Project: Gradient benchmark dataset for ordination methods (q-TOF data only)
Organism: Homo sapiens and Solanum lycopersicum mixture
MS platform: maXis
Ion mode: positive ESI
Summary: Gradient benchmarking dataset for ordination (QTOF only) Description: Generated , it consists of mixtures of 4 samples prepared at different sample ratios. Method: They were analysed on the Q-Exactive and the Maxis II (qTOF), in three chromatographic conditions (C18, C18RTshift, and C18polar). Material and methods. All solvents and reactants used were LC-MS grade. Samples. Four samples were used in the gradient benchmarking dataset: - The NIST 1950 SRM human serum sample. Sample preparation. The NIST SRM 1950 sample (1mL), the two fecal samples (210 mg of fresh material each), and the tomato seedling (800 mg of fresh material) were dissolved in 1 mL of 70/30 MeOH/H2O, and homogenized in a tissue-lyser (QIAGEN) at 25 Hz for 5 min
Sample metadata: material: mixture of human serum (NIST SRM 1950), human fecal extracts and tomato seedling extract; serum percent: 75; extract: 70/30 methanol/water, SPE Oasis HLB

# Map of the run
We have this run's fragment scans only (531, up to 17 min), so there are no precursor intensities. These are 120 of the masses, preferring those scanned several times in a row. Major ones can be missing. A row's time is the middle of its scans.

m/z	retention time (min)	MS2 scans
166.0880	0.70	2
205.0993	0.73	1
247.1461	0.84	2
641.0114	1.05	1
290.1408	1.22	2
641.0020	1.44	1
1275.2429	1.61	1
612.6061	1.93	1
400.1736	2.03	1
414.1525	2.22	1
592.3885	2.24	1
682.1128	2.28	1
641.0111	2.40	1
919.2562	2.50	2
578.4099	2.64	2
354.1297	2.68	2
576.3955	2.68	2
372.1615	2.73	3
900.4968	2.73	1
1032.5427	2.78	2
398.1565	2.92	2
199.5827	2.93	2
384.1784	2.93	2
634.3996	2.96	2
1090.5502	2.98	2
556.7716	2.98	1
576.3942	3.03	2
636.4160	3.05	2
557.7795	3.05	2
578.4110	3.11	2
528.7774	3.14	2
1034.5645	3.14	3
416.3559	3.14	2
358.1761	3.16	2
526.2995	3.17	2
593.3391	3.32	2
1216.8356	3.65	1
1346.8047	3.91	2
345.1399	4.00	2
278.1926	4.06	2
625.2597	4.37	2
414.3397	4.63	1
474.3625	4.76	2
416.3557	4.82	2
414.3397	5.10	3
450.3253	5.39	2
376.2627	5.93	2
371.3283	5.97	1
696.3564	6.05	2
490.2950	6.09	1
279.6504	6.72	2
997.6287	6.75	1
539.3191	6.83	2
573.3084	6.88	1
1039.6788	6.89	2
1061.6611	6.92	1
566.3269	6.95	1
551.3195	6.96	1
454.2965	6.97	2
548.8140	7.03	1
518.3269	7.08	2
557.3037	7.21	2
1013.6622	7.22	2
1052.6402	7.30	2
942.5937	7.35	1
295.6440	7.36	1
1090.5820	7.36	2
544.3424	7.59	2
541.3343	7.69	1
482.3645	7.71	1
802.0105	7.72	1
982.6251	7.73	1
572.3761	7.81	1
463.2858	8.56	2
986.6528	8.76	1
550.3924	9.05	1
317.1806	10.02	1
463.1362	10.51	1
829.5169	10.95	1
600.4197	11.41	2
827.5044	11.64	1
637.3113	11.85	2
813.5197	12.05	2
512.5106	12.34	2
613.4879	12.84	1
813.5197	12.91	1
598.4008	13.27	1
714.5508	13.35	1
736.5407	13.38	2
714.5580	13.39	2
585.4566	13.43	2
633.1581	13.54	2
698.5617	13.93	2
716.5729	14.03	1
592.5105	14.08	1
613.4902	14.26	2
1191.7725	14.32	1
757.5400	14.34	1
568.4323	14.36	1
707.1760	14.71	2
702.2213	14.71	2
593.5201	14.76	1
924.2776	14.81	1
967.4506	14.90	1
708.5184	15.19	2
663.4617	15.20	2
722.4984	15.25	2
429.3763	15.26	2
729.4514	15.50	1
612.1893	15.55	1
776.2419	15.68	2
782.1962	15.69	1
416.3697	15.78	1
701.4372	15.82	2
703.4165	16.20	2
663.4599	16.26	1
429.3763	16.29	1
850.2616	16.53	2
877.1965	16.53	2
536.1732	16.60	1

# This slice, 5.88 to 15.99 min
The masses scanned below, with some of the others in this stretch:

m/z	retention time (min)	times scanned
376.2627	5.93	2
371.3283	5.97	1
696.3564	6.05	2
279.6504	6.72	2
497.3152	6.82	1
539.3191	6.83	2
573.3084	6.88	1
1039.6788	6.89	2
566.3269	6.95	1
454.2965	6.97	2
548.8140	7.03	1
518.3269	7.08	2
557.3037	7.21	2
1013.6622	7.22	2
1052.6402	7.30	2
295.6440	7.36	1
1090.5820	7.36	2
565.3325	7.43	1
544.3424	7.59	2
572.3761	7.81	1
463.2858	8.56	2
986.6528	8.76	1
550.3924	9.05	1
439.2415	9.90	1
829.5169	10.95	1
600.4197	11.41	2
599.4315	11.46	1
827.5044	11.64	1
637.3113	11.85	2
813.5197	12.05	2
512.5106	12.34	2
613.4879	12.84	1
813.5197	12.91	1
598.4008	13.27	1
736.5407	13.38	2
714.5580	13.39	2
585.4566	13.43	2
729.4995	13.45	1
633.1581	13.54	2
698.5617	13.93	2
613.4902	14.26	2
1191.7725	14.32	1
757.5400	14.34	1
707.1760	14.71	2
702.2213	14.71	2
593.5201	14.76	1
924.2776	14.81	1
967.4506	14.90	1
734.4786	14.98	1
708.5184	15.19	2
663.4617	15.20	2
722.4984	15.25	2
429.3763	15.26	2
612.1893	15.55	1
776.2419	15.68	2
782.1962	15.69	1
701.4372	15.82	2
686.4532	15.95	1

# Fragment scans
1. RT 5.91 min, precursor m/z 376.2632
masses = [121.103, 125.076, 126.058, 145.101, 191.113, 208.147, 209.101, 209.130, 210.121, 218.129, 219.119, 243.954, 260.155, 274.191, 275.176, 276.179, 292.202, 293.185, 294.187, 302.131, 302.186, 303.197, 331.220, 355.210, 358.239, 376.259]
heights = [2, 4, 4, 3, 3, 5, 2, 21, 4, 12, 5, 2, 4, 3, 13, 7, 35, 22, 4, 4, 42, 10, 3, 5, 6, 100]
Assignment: Tentatively CC(C)(C)C(=O)Nc1cc(NC(=O)C(C)(C)C)cc(NC(=O)C(C)(C)C)c1 or a related isomer (C21H33N3O3, [M+H]+). Confidence 0.52. Likely class: Benzene and substituted derivatives.
Assigned peaks:
145.101 = C11H13+
218.129 = C12H16N3O+
274.191 = C16H24N3O+
275.176 = C16H23N2O2+
292.202 = C16H26N3O2+
302.186 = C17H24N3O2+
303.197 = C19H27O3+
376.259 = C21H34N3O3+ (precursor)
Candidates for C21H33N3O3 [M+H]+, with the chance of each:
CC(C)(C)C(=O)Nc1cc(NC(=O)C(C)(C)C)cc(NC(=O)C(C)(C)C)c1, p=40%
none of these, p=60%

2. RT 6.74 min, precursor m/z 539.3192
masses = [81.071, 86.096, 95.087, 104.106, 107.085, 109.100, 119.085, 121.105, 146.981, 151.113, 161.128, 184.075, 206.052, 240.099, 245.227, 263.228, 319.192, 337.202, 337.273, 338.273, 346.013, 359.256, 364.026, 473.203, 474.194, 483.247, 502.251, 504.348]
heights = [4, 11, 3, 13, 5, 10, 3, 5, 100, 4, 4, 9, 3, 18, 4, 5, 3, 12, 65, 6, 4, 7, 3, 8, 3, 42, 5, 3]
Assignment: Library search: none. No confident formula. Low-mass fragments fit 107.085 C8H11+, 86.096 C5H12N+.

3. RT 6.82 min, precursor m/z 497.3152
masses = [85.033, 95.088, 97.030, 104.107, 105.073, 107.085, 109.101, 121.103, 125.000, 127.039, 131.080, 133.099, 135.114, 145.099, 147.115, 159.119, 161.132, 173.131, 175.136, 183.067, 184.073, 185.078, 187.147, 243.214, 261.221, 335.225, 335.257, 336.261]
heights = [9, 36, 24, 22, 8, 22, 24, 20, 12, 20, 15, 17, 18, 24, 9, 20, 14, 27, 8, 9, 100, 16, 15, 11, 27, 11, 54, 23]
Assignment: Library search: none. No confident formula. Low-mass fragments fit 127.039 C6H7O3+, 109.101 C8H13+, 107.085 C8H11+, 104.107 C5H14NO+. Commonly read as 104.107 (choline), though other structures fit.

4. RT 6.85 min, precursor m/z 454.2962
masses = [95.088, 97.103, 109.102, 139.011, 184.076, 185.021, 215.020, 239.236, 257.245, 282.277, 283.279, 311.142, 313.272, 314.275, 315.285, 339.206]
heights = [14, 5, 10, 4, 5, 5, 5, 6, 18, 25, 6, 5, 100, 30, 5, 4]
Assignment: The ion is C21H45NO7P+. This scan alone may not settle the call.

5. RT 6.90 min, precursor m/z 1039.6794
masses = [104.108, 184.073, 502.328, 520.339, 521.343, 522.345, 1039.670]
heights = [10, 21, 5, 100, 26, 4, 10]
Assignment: Best ion formula, uncertain: C52H101N2O14P2+. Some main peaks are unassigned, so the spectrum may be mixed.

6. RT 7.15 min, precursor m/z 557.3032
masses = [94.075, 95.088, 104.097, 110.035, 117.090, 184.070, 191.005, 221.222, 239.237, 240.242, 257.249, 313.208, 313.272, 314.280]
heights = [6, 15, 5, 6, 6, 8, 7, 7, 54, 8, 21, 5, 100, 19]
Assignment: The ion is C25H49O11S+. This scan alone may not settle the call.

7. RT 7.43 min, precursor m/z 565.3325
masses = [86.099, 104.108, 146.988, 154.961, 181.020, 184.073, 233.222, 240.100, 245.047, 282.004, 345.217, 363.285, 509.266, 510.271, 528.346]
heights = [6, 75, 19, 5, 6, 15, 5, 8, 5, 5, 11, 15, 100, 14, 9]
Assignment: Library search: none. Candidate ion formulas, none certain: C33H45N2O6+, score 0.31. Precursor loses C4H8 to 509.266. Low-mass fragments fit 104.108 C5H14NO+. Commonly read as 104.108 (choline), though other structures fit.

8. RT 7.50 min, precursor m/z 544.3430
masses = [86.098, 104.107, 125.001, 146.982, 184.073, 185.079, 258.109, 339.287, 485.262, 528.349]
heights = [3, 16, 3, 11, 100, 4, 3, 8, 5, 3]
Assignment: The ion is C26H52NNaO7P+. Confidence 0.90. Likely class: Glycerophospholipids. This scan alone may not settle the call.
Assigned peaks:
104.107 = C5H14NO+
146.982 = C2H5NaO4P+
339.287 = C19H40NaO3+

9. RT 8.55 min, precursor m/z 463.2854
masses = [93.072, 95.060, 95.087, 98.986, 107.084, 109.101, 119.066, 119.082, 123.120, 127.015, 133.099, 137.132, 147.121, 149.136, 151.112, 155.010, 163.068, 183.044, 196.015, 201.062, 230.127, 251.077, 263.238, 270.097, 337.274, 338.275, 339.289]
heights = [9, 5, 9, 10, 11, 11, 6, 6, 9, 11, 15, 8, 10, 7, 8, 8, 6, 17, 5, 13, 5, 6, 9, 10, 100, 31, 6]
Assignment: Tentatively CCCCCC=CCC=CCCCCCCCC(=O)OCC(O)COP(=O)(O)OCC or a related isomer (C23H43O7P, [M+H]+). Confidence 0.52. Likely class: Glycerophospholipids.
Assigned peaks:
109.101 = C8H13+
127.015 = C2H8O4P+
137.132 = C10H17+
151.112 = C10H15O+
155.010 = C3H8O5P+
183.044 = C12H7O2+
263.238 = C18H31O+
337.274 = C21H37O3+
339.289 = C21H39O3+
Candidates for C23H43O7P [M+H]+, with the chance of each:
CCCCCC=CCC=CCCCCCCCC(=O)OCC(O)COP(=O)(O)OCC, p=26%
CCCCCC=CCC=CCCCCCCCC(=O)OC(CO)COP(=O)(O)OCC (in silico), p=5%
none of these, p=69%

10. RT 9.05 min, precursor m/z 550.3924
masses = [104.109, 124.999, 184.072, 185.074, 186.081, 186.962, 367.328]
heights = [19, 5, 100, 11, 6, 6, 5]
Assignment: The ion is C28H57NO7P+. Confidence 0.98. Likely class: Glycerophospholipids. This scan alone may not settle the call.

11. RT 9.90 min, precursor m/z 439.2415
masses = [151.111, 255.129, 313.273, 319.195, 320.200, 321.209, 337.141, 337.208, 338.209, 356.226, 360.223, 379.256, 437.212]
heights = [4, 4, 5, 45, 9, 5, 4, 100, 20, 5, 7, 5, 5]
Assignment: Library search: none. Candidate ion formulas, none certain: C21H35N4O4S+, score 0.11.

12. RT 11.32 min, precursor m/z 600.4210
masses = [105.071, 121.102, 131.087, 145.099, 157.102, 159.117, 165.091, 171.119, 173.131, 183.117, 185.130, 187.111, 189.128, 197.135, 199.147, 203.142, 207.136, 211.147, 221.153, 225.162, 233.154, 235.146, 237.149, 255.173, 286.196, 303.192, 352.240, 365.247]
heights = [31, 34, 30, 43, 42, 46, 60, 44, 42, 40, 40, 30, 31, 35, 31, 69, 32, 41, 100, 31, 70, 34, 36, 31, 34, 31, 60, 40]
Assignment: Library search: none. No confident formula. Low-mass fragments fit 159.117 C12H15+, 157.102 C12H13+, 121.102 C9H13+.

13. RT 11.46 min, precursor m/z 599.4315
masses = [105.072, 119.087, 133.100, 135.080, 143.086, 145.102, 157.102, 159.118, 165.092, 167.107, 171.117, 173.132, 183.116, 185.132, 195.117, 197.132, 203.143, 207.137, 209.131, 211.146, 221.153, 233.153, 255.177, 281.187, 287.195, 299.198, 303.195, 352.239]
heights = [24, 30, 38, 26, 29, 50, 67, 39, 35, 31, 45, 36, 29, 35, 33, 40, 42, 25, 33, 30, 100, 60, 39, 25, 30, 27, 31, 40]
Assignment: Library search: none. No confident formula. Low-mass fragments fit 173.132 C13H17+, 171.117 C13H15+, 159.118 C12H15+, 157.102 C12H13+, 143.086 C11H11+.

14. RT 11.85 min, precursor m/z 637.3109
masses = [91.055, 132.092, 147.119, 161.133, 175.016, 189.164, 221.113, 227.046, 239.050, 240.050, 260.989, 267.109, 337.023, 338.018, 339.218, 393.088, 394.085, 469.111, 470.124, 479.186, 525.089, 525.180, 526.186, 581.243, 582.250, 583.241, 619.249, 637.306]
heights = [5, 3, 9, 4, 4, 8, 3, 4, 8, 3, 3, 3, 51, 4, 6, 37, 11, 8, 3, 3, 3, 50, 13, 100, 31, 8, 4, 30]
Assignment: Best ion formula, uncertain: C33H51O8P2+. Confidence 0.58.
Assigned peaks:
91.055 = C7H7+
161.133 = C12H17+
175.016 = C6H8O4P+
189.164 = C14H21+
337.023 = C11H15O8P2+
339.218 = C19H31O5+
393.088 = C15H23O8P2+
525.180 = C25H35O8P2+
581.243 = C29H43O8P2+
582.250 = C29H44O8P2+•
637.306 = C33H51O8P2+ (precursor)
Candidates for C33H50O8P2 [M+H]+, with the chance of each:
CC(C)(C)c1ccc(OP2(=O)OCC3(CO2)COP(=O)(Oc2ccc(C(C)(C)C)cc2C(C)(C)C)OC3)c(C(C)(C)C)c1, p=47%
none of these, p=53%

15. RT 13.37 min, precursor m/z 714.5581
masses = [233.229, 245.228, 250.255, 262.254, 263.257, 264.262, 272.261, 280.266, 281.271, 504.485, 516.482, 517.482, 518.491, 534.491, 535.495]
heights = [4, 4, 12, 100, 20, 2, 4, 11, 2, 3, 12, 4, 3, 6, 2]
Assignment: The ion is C40H76NO9+. This scan alone may not settle the call.

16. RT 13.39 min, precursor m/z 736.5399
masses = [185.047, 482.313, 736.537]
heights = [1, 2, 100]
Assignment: A weak lead: HexCer 34:2;O3, C40H75NO9, [M+Na]+. This ion alone may not settle the call. Confidence 0.92.
Assigned peaks:
185.047 = C11H7NO2+•
482.313 = C26H44NO7+
736.537 = C40H75NNaO9+ (precursor)

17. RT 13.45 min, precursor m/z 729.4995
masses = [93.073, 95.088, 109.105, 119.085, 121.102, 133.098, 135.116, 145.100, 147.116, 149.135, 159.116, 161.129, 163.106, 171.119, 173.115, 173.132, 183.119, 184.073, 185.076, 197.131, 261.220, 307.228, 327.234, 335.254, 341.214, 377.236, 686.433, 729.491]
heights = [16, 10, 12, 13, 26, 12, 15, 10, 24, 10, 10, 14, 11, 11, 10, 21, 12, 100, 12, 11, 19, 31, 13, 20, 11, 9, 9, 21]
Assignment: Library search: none. No confident formula. Low-mass fragments fit 173.132 C13H17+, 159.116 C12H15+, 147.116 C11H15+.

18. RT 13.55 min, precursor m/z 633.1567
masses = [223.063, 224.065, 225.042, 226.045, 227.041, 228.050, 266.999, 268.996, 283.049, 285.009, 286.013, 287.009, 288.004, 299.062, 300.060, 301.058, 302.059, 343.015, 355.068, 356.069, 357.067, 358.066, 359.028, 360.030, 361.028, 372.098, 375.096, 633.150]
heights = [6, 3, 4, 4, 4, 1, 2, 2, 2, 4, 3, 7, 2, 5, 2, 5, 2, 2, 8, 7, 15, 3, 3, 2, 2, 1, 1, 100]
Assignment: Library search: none. No confident formula.

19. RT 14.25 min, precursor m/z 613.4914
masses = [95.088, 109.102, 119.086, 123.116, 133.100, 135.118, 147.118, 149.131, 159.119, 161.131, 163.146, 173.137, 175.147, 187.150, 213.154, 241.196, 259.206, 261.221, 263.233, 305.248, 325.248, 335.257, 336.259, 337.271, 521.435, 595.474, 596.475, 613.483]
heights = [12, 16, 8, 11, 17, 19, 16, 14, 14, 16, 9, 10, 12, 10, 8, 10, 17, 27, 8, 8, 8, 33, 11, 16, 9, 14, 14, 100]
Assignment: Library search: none. No confident formula. Low-mass fragments fit 147.118 C11H15+, 119.086 C9H11+, 109.102 C8H13+.

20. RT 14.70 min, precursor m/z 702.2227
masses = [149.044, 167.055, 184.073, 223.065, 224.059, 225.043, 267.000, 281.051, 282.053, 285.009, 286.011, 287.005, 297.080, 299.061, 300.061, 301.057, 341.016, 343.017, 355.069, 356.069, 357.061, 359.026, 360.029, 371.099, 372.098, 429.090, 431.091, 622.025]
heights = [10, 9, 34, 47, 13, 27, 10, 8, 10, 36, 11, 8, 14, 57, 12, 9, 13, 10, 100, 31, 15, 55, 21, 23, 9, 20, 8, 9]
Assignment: Reads as siloxane background ion. Confidence 0.95.

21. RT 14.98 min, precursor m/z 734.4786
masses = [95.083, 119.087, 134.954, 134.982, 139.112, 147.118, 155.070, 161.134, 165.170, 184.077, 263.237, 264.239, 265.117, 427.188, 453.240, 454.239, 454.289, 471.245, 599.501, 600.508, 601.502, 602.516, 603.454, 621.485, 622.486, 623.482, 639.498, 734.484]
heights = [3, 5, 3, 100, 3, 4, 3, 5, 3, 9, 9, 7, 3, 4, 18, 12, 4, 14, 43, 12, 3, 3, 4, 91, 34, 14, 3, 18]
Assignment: A weak lead: PE 34:4, C39H70NO8P, [M+Na]+. Confidence 0.54.
Assigned peaks:
134.982 = CH5NaO4P+
161.134 = C12H17+
263.237 = C18H31O+
599.501 = C37H68NaO4+
623.482 = C37H68O5P+

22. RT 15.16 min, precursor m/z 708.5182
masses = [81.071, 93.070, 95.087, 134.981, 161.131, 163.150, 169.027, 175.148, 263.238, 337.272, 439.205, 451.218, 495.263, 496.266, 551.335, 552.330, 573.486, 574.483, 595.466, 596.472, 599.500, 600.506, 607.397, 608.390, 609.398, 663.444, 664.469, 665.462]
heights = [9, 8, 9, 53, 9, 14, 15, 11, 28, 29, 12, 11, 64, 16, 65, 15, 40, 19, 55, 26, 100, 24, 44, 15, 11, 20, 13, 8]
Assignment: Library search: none. No confident formula. Low-mass fragments fit 93.070 C7H9+.

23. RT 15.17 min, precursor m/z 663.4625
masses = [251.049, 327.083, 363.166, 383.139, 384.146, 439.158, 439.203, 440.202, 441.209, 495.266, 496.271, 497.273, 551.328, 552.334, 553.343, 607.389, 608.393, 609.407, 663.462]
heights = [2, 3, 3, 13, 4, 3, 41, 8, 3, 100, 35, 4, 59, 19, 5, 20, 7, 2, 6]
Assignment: [M+H]+ of C42H63O4P, probably Tris(2,4-di-tert-butylphenyl)phosphate, CC(C)(C)c1ccc(OP(=O)(Oc2ccc(C(C)(C)C)cc2C(C)(C)C)Oc2ccc(C(C)(C)C)cc2C(C)(C)C)c(C(C)(C)C)c1. Confidence 0.84. Likely class: Organic phosphoric acids and derivatives.
Assigned peaks:
383.139 = C22H24O4P+
439.203 = C26H32O4P+
495.266 = C30H40O4P+
551.328 = C34H48O4P+
553.343 = C34H50O4P+
663.462 = C42H64O4P+ (precursor)
Candidates for C42H63O4P [M+H]+, with the chance of each:
Tris(2,4-di-tert-butylphenyl)phosphate, CC(C)(C)c1ccc(OP(=O)(Oc2ccc(C(C)(C)C)cc2C(C)(C)C)Oc2ccc(C(C)(C)C)cc2C(C)(C)C)c(C(C)(C)C)c1, p=84%
none of these, p=16%

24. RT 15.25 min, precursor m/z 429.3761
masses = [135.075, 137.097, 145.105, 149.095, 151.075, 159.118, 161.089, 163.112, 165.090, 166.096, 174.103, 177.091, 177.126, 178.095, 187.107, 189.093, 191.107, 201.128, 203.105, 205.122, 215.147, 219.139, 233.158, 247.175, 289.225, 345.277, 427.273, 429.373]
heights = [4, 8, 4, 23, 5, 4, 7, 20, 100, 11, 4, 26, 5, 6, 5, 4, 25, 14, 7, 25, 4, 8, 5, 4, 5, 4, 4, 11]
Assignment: The ion is C29H49O2+. This scan alone may not settle the call.

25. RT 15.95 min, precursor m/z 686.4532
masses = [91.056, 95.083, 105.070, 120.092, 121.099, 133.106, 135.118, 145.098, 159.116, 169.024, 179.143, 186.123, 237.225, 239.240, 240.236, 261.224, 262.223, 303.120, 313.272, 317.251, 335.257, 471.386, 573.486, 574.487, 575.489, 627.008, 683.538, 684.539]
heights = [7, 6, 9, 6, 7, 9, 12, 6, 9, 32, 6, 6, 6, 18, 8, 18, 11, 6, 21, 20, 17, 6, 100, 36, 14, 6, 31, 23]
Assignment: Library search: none. No confident formula. Low-mass fragments fit 169.024 C6H5N2O4+, 159.116 C12H15+, 105.070 C8H9+.

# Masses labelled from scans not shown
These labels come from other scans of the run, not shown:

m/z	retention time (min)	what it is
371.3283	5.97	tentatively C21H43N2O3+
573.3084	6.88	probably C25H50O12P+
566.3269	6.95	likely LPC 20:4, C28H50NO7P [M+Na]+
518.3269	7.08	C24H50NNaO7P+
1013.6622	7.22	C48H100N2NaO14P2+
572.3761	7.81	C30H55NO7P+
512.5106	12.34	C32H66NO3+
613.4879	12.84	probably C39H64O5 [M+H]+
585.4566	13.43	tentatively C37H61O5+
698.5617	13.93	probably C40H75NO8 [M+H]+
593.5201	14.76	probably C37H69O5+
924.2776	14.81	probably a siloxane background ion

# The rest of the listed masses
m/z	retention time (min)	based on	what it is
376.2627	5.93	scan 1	tentatively CC(C)(C)C(=O)Nc1cc(NC(=O)C(C)(C)C)cc(NC(=O)C(C)(C)C)c1 or an isomer, C21H33N3O3 [M+H]+, usually a lab contaminant
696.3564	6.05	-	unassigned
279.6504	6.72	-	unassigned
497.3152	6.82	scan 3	unassigned
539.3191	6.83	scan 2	unassigned
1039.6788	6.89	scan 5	tentatively C52H101N2O14P2+ (the spectrum may be mixed)
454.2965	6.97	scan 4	probably C21H45NO7P+
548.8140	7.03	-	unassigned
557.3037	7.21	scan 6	probably C25H49O11S+
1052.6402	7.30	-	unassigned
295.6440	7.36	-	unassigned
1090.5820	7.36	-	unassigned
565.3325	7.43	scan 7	unassigned
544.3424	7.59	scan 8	probably C26H52NNaO7P+
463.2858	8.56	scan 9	tentatively CCCCCC=CCC=CCCCCCCCC(=O)OCC(O)COP(=O)(O)OCC or an isomer, C23H43O7P [M+H]+
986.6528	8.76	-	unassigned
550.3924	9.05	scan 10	probably C28H57NO7P+
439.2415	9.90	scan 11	unassigned
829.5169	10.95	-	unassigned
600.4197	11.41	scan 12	unassigned
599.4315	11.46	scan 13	unassigned
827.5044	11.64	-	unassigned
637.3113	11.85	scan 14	tentatively C33H51O8P2+
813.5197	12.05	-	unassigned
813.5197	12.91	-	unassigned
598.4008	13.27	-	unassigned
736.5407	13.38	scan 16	tentatively HexCer 34:2;O3, C40H75NO9 [M+Na]+
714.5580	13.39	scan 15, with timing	probably [M+H]+ of the molecule that gives 736.5407 (tentatively HexCer 34:2;O3)
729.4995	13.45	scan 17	unassigned
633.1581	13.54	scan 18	unassigned
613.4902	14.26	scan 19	unassigned
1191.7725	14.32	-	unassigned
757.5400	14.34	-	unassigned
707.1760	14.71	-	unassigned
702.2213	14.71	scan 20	probably a siloxane background ion
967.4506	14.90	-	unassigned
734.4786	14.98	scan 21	tentatively PE 34:4, C39H70NO8P [M+Na]+
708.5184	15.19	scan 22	unassigned
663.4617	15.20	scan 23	likely Tris(2,4-di-tert-butylphenyl)phosphate, C42H63O4P [M+H]+, usually a lab contaminant
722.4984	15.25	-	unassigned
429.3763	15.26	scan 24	probably C29H49O2+
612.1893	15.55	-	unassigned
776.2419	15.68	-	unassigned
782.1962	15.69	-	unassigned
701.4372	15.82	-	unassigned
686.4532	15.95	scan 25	unassigned

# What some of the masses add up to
- At 13.38 min, 2 masses probably come from one molecule, tentatively HexCer 34:2;O3 (C40H75NO9): 736.5407 [M+Na]+ and 714.5580 [M+H]+.